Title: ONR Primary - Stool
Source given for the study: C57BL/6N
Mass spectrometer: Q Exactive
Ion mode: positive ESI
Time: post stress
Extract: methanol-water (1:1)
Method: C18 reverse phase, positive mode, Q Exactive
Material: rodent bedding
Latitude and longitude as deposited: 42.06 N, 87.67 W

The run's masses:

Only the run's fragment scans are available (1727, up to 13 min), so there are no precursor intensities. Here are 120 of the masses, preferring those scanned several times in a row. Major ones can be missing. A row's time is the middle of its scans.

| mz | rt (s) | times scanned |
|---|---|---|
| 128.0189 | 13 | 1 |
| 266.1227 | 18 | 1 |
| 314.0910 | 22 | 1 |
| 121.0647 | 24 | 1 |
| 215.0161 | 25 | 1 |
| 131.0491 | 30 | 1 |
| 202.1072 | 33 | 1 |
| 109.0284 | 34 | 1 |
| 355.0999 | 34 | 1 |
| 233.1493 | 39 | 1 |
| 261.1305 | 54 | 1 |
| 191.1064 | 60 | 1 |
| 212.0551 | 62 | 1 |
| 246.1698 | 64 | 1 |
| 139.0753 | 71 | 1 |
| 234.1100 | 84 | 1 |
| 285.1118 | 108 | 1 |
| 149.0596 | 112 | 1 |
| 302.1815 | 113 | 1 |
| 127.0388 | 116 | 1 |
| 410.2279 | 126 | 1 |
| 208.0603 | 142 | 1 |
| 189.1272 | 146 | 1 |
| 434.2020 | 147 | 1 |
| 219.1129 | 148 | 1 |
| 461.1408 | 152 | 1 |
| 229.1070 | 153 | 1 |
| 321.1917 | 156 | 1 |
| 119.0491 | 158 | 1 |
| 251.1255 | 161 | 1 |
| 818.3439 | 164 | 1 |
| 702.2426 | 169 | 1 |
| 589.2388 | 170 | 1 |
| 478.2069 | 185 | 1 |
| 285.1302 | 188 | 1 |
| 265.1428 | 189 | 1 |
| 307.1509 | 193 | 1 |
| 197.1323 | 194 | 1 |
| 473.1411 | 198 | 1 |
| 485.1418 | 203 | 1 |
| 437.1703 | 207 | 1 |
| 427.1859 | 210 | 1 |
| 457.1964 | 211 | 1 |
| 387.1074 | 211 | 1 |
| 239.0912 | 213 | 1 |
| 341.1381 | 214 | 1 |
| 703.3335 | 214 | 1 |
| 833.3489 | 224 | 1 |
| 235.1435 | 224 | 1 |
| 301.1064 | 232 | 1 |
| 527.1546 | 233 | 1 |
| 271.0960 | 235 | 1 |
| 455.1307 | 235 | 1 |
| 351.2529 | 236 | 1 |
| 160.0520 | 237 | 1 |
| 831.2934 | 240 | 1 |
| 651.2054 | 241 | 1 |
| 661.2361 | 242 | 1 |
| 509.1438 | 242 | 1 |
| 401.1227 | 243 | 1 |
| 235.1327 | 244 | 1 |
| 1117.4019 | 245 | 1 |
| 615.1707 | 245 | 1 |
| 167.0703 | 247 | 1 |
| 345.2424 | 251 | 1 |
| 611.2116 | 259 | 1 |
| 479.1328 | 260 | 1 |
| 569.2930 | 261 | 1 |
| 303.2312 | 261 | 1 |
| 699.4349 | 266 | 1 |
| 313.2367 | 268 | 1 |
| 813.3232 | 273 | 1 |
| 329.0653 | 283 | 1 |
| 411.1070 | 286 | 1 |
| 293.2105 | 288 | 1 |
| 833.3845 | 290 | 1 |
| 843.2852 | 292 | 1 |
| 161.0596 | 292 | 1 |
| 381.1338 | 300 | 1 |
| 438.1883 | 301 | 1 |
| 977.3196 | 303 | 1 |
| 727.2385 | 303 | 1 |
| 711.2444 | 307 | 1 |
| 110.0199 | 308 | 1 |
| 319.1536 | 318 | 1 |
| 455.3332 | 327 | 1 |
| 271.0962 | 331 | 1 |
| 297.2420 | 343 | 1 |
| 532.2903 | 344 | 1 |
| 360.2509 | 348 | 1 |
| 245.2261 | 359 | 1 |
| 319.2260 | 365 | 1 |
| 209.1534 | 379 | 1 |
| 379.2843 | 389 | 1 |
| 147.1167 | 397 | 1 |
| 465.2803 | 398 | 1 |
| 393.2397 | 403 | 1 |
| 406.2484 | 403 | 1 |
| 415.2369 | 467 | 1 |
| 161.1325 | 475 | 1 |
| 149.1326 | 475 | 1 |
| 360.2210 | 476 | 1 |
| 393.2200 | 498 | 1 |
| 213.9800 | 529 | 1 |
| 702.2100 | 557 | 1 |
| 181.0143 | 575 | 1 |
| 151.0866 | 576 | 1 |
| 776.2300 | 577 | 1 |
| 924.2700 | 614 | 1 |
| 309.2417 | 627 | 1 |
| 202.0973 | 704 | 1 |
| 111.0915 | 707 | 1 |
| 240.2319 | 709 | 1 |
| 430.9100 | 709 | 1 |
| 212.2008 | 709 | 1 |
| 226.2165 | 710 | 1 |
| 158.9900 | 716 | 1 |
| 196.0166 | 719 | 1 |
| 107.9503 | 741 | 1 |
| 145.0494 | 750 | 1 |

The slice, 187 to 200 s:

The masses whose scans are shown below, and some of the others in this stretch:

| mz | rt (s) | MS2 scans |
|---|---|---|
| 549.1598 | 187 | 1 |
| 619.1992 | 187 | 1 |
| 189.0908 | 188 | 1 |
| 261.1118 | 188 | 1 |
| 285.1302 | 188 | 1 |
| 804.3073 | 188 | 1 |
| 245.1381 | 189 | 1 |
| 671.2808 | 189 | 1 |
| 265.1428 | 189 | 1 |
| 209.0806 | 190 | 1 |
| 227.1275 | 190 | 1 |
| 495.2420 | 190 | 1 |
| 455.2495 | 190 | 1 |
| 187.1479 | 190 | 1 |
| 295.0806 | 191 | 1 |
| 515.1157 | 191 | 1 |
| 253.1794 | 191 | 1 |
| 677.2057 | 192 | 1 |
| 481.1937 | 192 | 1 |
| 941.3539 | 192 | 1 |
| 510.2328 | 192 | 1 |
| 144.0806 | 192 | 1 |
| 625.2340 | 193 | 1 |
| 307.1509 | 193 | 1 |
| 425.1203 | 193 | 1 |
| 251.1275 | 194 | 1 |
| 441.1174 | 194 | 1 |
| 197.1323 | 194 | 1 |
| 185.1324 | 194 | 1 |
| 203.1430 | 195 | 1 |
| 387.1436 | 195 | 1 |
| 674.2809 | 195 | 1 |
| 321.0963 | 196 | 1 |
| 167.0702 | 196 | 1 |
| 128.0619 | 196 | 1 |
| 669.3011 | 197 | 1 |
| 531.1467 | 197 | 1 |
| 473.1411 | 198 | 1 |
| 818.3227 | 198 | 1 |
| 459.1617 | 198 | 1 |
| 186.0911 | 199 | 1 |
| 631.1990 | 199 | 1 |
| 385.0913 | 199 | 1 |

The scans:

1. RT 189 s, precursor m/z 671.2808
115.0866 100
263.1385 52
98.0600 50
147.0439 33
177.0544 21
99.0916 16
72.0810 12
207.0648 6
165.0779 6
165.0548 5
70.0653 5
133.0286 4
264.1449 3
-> Low-mass fragments fit 115.0866 C5H11N2O+, 99.0916 C5H11N2+, 98.0600 C5H8NO+, 72.0810 C4H10N+, 70.0653 C4H8N+. Ranked ion formulas (unconfirmed): C34H43N2O12+ 0.21. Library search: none.

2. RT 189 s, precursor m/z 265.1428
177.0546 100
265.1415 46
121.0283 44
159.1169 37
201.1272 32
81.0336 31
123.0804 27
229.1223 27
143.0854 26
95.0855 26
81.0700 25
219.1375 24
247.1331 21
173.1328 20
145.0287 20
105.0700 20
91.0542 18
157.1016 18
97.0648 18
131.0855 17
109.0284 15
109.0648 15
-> The ion is C15H21O4+.
Peaks: m/z 81.0336 C5H5O+; m/z 81.0700 C6H9+; m/z 91.0542 C7H7+; m/z 95.0855 C7H11+; m/z 97.0648 C6H9O+; m/z 105.0700 C8H9+; m/z 109.0284 C6H5O2+; m/z 109.0648 C7H9O+; m/z 121.0283 C7H5O2+; m/z 123.0804 C8H11O+; m/z 131.0855 C10H11+; m/z 143.0854 C11H11+; m/z 145.0287 C9H5O2+; m/z 157.1016 C12H13+; m/z 159.1169 C12H15+; m/z 173.1328 C13H17+ loss of C2H4O4; m/z 177.0546 C10H9O3+ loss of C5H12O; m/z 201.1272 C14H17O+ loss of CH2O2 + H2O; m/z 219.1375 C14H19O2+ loss of CH2O2; m/z 229.1223 C15H17O2+ loss of 2 H2O; m/z 247.1331 C15H19O3+ loss of H2O; m/z 265.1415 C15H21O4+ precursor

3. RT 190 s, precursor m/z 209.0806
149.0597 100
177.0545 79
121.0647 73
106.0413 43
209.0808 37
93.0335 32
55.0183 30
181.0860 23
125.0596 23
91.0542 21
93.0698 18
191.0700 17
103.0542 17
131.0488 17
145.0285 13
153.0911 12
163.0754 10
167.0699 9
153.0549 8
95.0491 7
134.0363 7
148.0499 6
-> The ion is C11H13O4+.
Peaks: m/z 55.0183 C3H3O+; m/z 91.0542 C7H7+; m/z 93.0335 C6H5O+; m/z 93.0698 C7H9+; m/z 95.0491 C6H7O+; m/z 103.0542 C8H7+; m/z 106.0413 C7H6O+•; m/z 121.0647 C8H9O+ loss of C3H4O3; m/z 125.0596 C7H9O2+ loss of C4H4O2; m/z 131.0488 C9H7O+ loss of C2H6O3; m/z 145.0285 C9H5O2+; m/z 149.0597 C9H9O2+ loss of C2H4O2; m/z 153.0549 C8H9O3+ loss of C3H4O; m/z 153.0911 C9H13O2+ loss of C2O2; m/z 163.0754 C10H11O2+ loss of CH2O2; m/z 167.0699 C9H11O3+ loss of C2H2O; m/z 177.0545 C10H9O3+ loss of CH4O; m/z 181.0860 C10H13O3+ loss of CO; m/z 191.0700 C11H11O3+ loss of H2O; m/z 209.0808 C11H13O4+ precursor

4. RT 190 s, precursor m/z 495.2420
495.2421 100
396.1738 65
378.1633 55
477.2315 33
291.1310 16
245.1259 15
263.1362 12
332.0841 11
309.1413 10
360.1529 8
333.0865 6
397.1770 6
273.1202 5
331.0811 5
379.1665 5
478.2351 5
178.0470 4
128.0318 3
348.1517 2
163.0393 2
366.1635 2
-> Tentative composition C21H36N4NaO8+.
Peaks: m/z 128.0318 C3H7NNaO3+; m/z 178.0470 C7H9NNaO3+; m/z 245.1259 C12H18N2NaO2+; m/z 263.1362 C12H20N2NaO3+; m/z 273.1202 C13H18N2NaO3+; m/z 291.1310 C13H20N2NaO4+; m/z 360.1529 C16H23N3NaO5+; m/z 378.1633 C16H25N3NaO6+; m/z 396.1738 C16H27N3NaO7+ loss of C5H9NO; m/z 477.2315 C21H34N4NaO7+ loss of H2O; m/z 495.2421 C21H36N4NaO8+ precursor

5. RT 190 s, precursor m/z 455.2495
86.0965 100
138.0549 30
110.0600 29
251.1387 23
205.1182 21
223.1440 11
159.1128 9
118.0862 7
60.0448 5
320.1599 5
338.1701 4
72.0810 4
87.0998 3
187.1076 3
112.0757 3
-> Likely formula C21H34N4O7 ([M+H]+, ion C21H35N4O7+). Class: Carboxylic acids and derivatives.
Peaks: m/z 60.0448 C2H6NO+; m/z 86.0965 C5H12N+; m/z 110.0600 C6H8NO+; m/z 118.0862 C5H12NO2+; m/z 138.0549 C7H8NO2+; m/z 159.1128 C7H15N2O2+; m/z 205.1182 C8H17N2O4+; m/z 223.1440 C12H19N2O2+; m/z 251.1387 C13H19N2O3+; m/z 320.1599 C16H22N3O4+; m/z 338.1701 C16H24N3O5+

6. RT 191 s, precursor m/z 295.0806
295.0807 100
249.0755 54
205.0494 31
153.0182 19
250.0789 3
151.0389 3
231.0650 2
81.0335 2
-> Likely formula C14H14O7 ([M+H]+, ion C14H15O7+). Class: Benzopyrans.
Peaks: m/z 151.0389 C8H7O3+; m/z 153.0182 C7H5O4+; m/z 205.0494 C11H9O4+ loss of C3H6O3; m/z 231.0650 C13H11O4+ loss of CH2O2 + H2O; m/z 249.0755 C13H13O5+ loss of CH2O2; m/z 295.0807 C14H15O7+ precursor
Chance of each structure for C14H14O7 [M+H]+: O=C(O)C(O)CCCc1cc(=O)c2c(O)cc(O)cc2o1 (in silico) (0.15); not listed (0.85)

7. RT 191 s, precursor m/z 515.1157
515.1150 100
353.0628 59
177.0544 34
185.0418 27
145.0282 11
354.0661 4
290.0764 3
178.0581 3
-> Likely formula C23H24O12 ([M+Na]+, ion C23H24NaO12+).
Peaks: m/z 145.0282 C9H5O2+; m/z 177.0544 C10H9O3+; m/z 185.0418 C6H10NaO5+; m/z 353.0628 C17H14NaO7+; m/z 515.1150 C23H24NaO12+ precursor

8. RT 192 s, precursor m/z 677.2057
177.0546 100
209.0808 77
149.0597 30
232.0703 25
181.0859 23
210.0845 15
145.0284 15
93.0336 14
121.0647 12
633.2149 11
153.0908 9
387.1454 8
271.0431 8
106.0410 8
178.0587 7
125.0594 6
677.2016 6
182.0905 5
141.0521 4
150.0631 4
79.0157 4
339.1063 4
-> Neutral losses: CO2 to 633.2149. Low-mass fragments fit 125.0594 C7H9O2+, 121.0647 C8H9O+, 93.0336 C6H5O+. No formula scored well. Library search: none.

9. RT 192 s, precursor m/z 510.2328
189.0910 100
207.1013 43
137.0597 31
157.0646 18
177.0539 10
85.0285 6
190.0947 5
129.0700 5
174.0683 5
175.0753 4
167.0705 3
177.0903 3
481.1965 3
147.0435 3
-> Likely formula C25H32O10 ([M+NH4]+, ion C25H36NO10+).
Peaks: m/z 85.0285 C4H5O2+; m/z 129.0700 C10H9+; m/z 137.0597 C8H9O2+; m/z 157.0646 C11H9O+; m/z 175.0753 C11H11O2+; m/z 177.0539 C10H9O3+; m/z 189.0910 C12H13O2+; m/z 207.1013 C12H15O3+
Chance of each structure for C25H32O10 [M+NH4]+: COc1cc(C2c3cc(O)ccc3CC(CO)C2COC2OC(CO)C(O)C(O)C2O)ccc1O (0.06); Schizandriside, COc1cc(C2c3cc(O)c(OC)cc3CC(CO)C2COC2OCC(O)C(O)C2O)ccc1O (0.04); not listed (0.90)

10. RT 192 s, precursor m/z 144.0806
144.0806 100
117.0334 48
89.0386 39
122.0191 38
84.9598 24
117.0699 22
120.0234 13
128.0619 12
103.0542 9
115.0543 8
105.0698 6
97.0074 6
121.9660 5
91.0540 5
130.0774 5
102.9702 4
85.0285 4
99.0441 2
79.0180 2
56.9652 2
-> Tentative composition C10H10N+.

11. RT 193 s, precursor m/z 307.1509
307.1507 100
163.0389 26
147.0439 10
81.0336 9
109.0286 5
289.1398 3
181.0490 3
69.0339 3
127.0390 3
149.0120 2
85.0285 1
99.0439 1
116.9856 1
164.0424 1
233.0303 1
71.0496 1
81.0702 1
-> Tentative composition C15H24NaO5+. This ion alone may not settle the call.
Peaks: m/z 69.0339 C4H5O+; m/z 81.0336 C5H5O+; m/z 85.0285 C4H5O2+; m/z 109.0286 C6H5O2+; m/z 127.0390 C6H7O3+; m/z 147.0439 C9H7O2+; m/z 163.0389 C9H7O3+; m/z 181.0490 C9H9O4+; m/z 307.1507 C15H24NaO5+ precursor

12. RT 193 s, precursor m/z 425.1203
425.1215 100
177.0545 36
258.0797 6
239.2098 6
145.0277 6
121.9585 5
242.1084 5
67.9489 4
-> Tentative composition C21H22NaO8+.
Peaks: m/z 145.0277 C9H5O2+; m/z 177.0545 C10H9O3+; m/z 242.1084 C19H14+•; m/z 425.1215 C21H22NaO8+ precursor

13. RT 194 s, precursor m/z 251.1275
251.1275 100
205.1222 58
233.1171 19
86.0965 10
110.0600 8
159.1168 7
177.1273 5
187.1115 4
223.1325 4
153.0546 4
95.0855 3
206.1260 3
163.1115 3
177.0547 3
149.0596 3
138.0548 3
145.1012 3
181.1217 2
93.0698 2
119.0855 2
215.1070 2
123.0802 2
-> Neutral losses: H2O to 233.1171, CH2O2 to 205.1222. Low-mass fragments fit 163.1115 C11H15O+, 159.1168 C12H15+, 153.0546 C8H9O3+, 95.0855 C7H11+, 86.0965 C5H12N+. Possible markers: 86.0965 (leucine or isoleucine immonium). No formula scored well. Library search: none.

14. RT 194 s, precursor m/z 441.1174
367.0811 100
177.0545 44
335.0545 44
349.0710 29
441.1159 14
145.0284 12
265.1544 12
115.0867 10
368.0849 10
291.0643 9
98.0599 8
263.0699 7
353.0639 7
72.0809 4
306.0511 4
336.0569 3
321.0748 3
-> Likely formula C23H20O9 ([M+H]+, ion C23H21O9+).
Peaks: m/z 145.0284 C9H5O2+; m/z 177.0545 C10H9O3+; m/z 263.0699 C17H11O3+; m/z 291.0643 C18H11O4+; m/z 335.0545 C19H11O6+; m/z 349.0710 C20H13O6+ loss of C3H8O3; m/z 367.0811 C20H15O7+ loss of C3H6O2; m/z 441.1159 C23H21O9+ precursor

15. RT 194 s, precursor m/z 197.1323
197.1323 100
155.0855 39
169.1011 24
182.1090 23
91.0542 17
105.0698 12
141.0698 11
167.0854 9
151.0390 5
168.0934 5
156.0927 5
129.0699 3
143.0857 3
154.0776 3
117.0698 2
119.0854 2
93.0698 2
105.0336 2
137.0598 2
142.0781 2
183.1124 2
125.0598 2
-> The ion is C15H17+.
Peaks: m/z 91.0542 C7H7+; m/z 93.0698 C7H9+; m/z 105.0698 C8H9+ loss of C7H8; m/z 117.0698 C9H9+ loss of C6H8; m/z 119.0854 C9H11+ loss of C6H6; m/z 129.0699 C10H9+ loss of C5H8; m/z 141.0698 C11H9+ loss of C4H8; m/z 143.0857 C11H11+ loss of C4H6; m/z 155.0855 C12H11+ loss of C3H6; m/z 156.0927 C12H12+•; m/z 167.0854 C13H11+ loss of C2H6; m/z 168.0934 C13H12+•; m/z 169.1011 C13H13+ loss of C2H4; m/z 182.1090 C14H14+•; m/z 197.1323 C15H17+ precursor

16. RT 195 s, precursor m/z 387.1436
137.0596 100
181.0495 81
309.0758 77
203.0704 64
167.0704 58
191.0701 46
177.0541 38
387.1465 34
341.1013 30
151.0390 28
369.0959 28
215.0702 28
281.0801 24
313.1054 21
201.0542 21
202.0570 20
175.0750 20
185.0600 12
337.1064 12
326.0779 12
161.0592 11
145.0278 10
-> The ion is C21H23O7+.
Peaks: m/z 137.0596 C8H9O2+; m/z 145.0278 C9H5O2+; m/z 151.0390 C8H7O3+; m/z 161.0592 C10H9O2+; m/z 167.0704 C9H11O3+; m/z 175.0750 C11H11O2+; m/z 177.0541 C10H9O3+; m/z 181.0495 C9H9O4+; m/z 185.0600 C12H9O2+; m/z 191.0701 C11H11O3+; m/z 201.0542 C12H9O3+; m/z 203.0704 C12H11O3+; m/z 215.0702 C13H11O3+; m/z 281.0801 C17H13O4+; m/z 309.0758 C18H13O5+; m/z 326.0779 C18H14O6+•; m/z 337.1064 C20H17O5+; m/z 341.1013 C19H17O6+ loss of C2H6O; m/z 387.1465 C21H23O7+ precursor

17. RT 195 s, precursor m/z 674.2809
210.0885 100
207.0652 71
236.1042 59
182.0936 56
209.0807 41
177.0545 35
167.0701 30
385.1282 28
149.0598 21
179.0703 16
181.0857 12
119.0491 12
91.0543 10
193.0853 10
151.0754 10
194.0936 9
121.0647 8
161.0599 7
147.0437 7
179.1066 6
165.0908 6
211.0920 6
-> Tentative composition C35H40N5O9+. This ion alone may not settle the call.
Peaks: m/z 91.0543 C7H7+; m/z 119.0491 C8H7O+; m/z 121.0647 C8H9O+; m/z 147.0437 C9H7O2+; m/z 149.0598 C9H9O2+; m/z 151.0754 C9H11O2+; m/z 161.0599 C10H9O2+; m/z 165.0908 C10H13O2+; m/z 167.0701 C9H11O3+; m/z 177.0545 C10H9O3+; m/z 179.0703 C10H11O3+; m/z 179.1066 C11H15O2+; m/z 181.0857 C10H13O3+; m/z 182.0936 C10H14O3+•; m/z 193.0853 C11H13O3+; m/z 207.0652 C11H11O4+; m/z 209.0807 C11H13O4+; m/z 210.0885 C11H14O4+•; m/z 236.1042 C13H16O4+•

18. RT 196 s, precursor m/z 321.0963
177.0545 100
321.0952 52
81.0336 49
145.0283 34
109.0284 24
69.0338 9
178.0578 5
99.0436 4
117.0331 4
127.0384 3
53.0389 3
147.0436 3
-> The ion is C16H17O7+. Class: Cinnamic acids and derivatives.
Peaks: m/z 69.0338 C4H5O+; m/z 81.0336 C5H5O+; m/z 99.0436 C5H7O2+; m/z 109.0284 C6H5O2+; m/z 145.0283 C9H5O2+; m/z 177.0545 C10H9O3+; m/z 321.0952 C16H17O7+ precursor

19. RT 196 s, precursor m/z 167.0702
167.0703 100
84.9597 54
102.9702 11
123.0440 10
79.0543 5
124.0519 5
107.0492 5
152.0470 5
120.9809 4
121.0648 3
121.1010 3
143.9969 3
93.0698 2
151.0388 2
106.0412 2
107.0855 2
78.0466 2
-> The ion is C9H11O3+. This scan alone may not settle the call.

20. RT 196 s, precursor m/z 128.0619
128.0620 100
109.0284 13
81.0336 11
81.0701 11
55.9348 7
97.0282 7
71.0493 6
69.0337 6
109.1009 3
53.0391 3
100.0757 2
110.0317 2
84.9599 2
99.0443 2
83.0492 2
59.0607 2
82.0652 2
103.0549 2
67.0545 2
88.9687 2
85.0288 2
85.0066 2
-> Low-mass fragments fit 67.0545 C5H7+, 53.0391 C4H5+. No formula scored well. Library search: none.

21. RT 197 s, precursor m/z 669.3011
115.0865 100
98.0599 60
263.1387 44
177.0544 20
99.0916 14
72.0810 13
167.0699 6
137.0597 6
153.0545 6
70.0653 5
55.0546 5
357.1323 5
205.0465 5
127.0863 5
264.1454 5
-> Low-mass fragments fit 153.0545 C8H9O3+, 137.0597 C8H9O2+, 115.0865 C5H11N2O+, 99.0916 C5H11N2+, 98.0599 C5H8NO+, 72.0810 C4H10N+, 70.0653 C4H8N+, 55.0546 C4H7+. Ranked ion formulas (unconfirmed): C35H45N2O11+ 0.13. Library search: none.

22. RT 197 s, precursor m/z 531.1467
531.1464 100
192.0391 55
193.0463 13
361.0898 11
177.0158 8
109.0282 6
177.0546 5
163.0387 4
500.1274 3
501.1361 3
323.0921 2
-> Likely formula C24H28O12 ([M+Na]+, ion C24H28NaO12+).
Peaks: m/z 109.0282 C6H5O2+; m/z 163.0387 C9H7O3+; m/z 177.0158 C7H6NaO4+; m/z 177.0546 C10H9O3+; m/z 192.0391 C8H9NaO4+•; m/z 193.0463 C8H10NaO4+; m/z 323.0921 C19H15O5+; m/z 361.0898 C16H18NaO8+; m/z 501.1361 C23H26NaO11+ loss of CH2O; m/z 531.1464 C24H28NaO12+ precursor
Chance of each structure for C24H28O12 [M+Na]+: COc1cc(C=CC(=O)OCC2OC(Oc3c(OC)cc(O)cc3OC)C(O)C(O)C2O)ccc1O (in silico) (0.16); not listed (0.84)

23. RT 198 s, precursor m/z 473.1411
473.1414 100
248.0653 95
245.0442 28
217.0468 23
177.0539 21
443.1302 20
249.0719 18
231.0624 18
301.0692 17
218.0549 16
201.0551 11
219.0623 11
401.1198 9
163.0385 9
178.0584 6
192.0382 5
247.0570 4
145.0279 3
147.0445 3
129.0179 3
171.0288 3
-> The ion is C22H26NaO10+. Class: Organooxygen compounds.
Peaks: m/z 163.0385 C9H7O3+; m/z 177.0539 C10H9O3+; m/z 201.0551 C12H9O3+; m/z 217.0468 C10H10NaO4+; m/z 218.0549 C10H11NaO4+•; m/z 219.0623 C10H12NaO4+; m/z 231.0624 C11H12NaO4+; m/z 245.0442 C13H9O5+; m/z 248.0653 C11H13NaO5+•; m/z 401.1198 C19H22NaO8+ loss of C3H4O2; m/z 443.1302 C21H24NaO9+ loss of CH2O; m/z 473.1414 C22H26NaO10+ precursor

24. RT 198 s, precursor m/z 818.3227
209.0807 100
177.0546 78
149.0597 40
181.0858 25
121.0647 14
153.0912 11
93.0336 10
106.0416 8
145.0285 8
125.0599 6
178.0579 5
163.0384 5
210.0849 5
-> Low-mass fragments fit 153.0912 C9H13O2+, 125.0599 C7H9O2+, 121.0647 C8H9O+, 93.0336 C6H5O+. No formula scored well. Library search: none.

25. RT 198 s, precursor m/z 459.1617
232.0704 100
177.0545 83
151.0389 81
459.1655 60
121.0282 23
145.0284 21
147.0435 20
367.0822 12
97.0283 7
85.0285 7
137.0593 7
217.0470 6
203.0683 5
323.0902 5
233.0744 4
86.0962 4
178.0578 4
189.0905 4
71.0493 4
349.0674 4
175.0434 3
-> Low-mass fragments fit 97.0283 C5H5O2+, 85.0285 C4H5O2+. No formula scored well. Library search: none.

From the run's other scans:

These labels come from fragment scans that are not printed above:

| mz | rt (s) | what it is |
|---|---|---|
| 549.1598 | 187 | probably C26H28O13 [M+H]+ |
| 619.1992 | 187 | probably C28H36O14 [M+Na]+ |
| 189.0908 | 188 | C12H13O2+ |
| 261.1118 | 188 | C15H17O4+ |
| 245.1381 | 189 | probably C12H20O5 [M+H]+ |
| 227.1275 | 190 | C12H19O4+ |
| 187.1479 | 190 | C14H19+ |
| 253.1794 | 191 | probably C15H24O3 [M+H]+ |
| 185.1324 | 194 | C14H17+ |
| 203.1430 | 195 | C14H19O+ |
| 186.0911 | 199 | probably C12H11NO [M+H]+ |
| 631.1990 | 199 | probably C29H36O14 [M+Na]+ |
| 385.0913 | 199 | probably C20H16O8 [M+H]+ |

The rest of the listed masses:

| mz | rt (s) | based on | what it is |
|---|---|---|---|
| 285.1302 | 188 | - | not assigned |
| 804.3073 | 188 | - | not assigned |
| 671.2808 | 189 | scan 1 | not assigned |
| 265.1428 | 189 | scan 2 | C15H21O4+ |
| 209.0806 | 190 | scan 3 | C11H13O4+ |
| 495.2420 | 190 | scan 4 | tentatively C21H36N4NaO8+ |
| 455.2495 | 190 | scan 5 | probably C21H34N4O7 [M+H]+ |
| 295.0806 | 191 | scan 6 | probably C14H14O7 [M+H]+ |
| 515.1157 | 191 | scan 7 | probably C23H24O12 [M+Na]+ |
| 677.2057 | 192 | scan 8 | not assigned |
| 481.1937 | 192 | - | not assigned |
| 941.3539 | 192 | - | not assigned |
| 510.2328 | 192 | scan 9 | probably C25H32O10 [M+NH4]+ |
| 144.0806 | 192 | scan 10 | tentatively C10H10N+ |
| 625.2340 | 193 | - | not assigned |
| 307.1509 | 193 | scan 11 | tentatively C15H24NaO5+ |
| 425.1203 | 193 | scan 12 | tentatively C21H22NaO8+ |
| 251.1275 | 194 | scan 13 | not assigned |
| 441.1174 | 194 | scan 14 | probably C23H20O9 [M+H]+ |
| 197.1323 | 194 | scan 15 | C15H17+ |
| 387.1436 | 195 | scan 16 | C21H23O7+ |
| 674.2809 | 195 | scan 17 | tentatively C35H40N5O9+ |
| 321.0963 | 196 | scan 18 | C16H17O7+ |
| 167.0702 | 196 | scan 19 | probably C9H11O3+ |
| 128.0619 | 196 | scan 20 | not assigned |
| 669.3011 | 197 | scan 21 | not assigned |
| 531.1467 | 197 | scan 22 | probably C24H28O12 [M+Na]+ |
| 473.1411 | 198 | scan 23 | C22H26NaO10+ |
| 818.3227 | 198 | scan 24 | not assigned |
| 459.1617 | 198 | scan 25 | not assigned |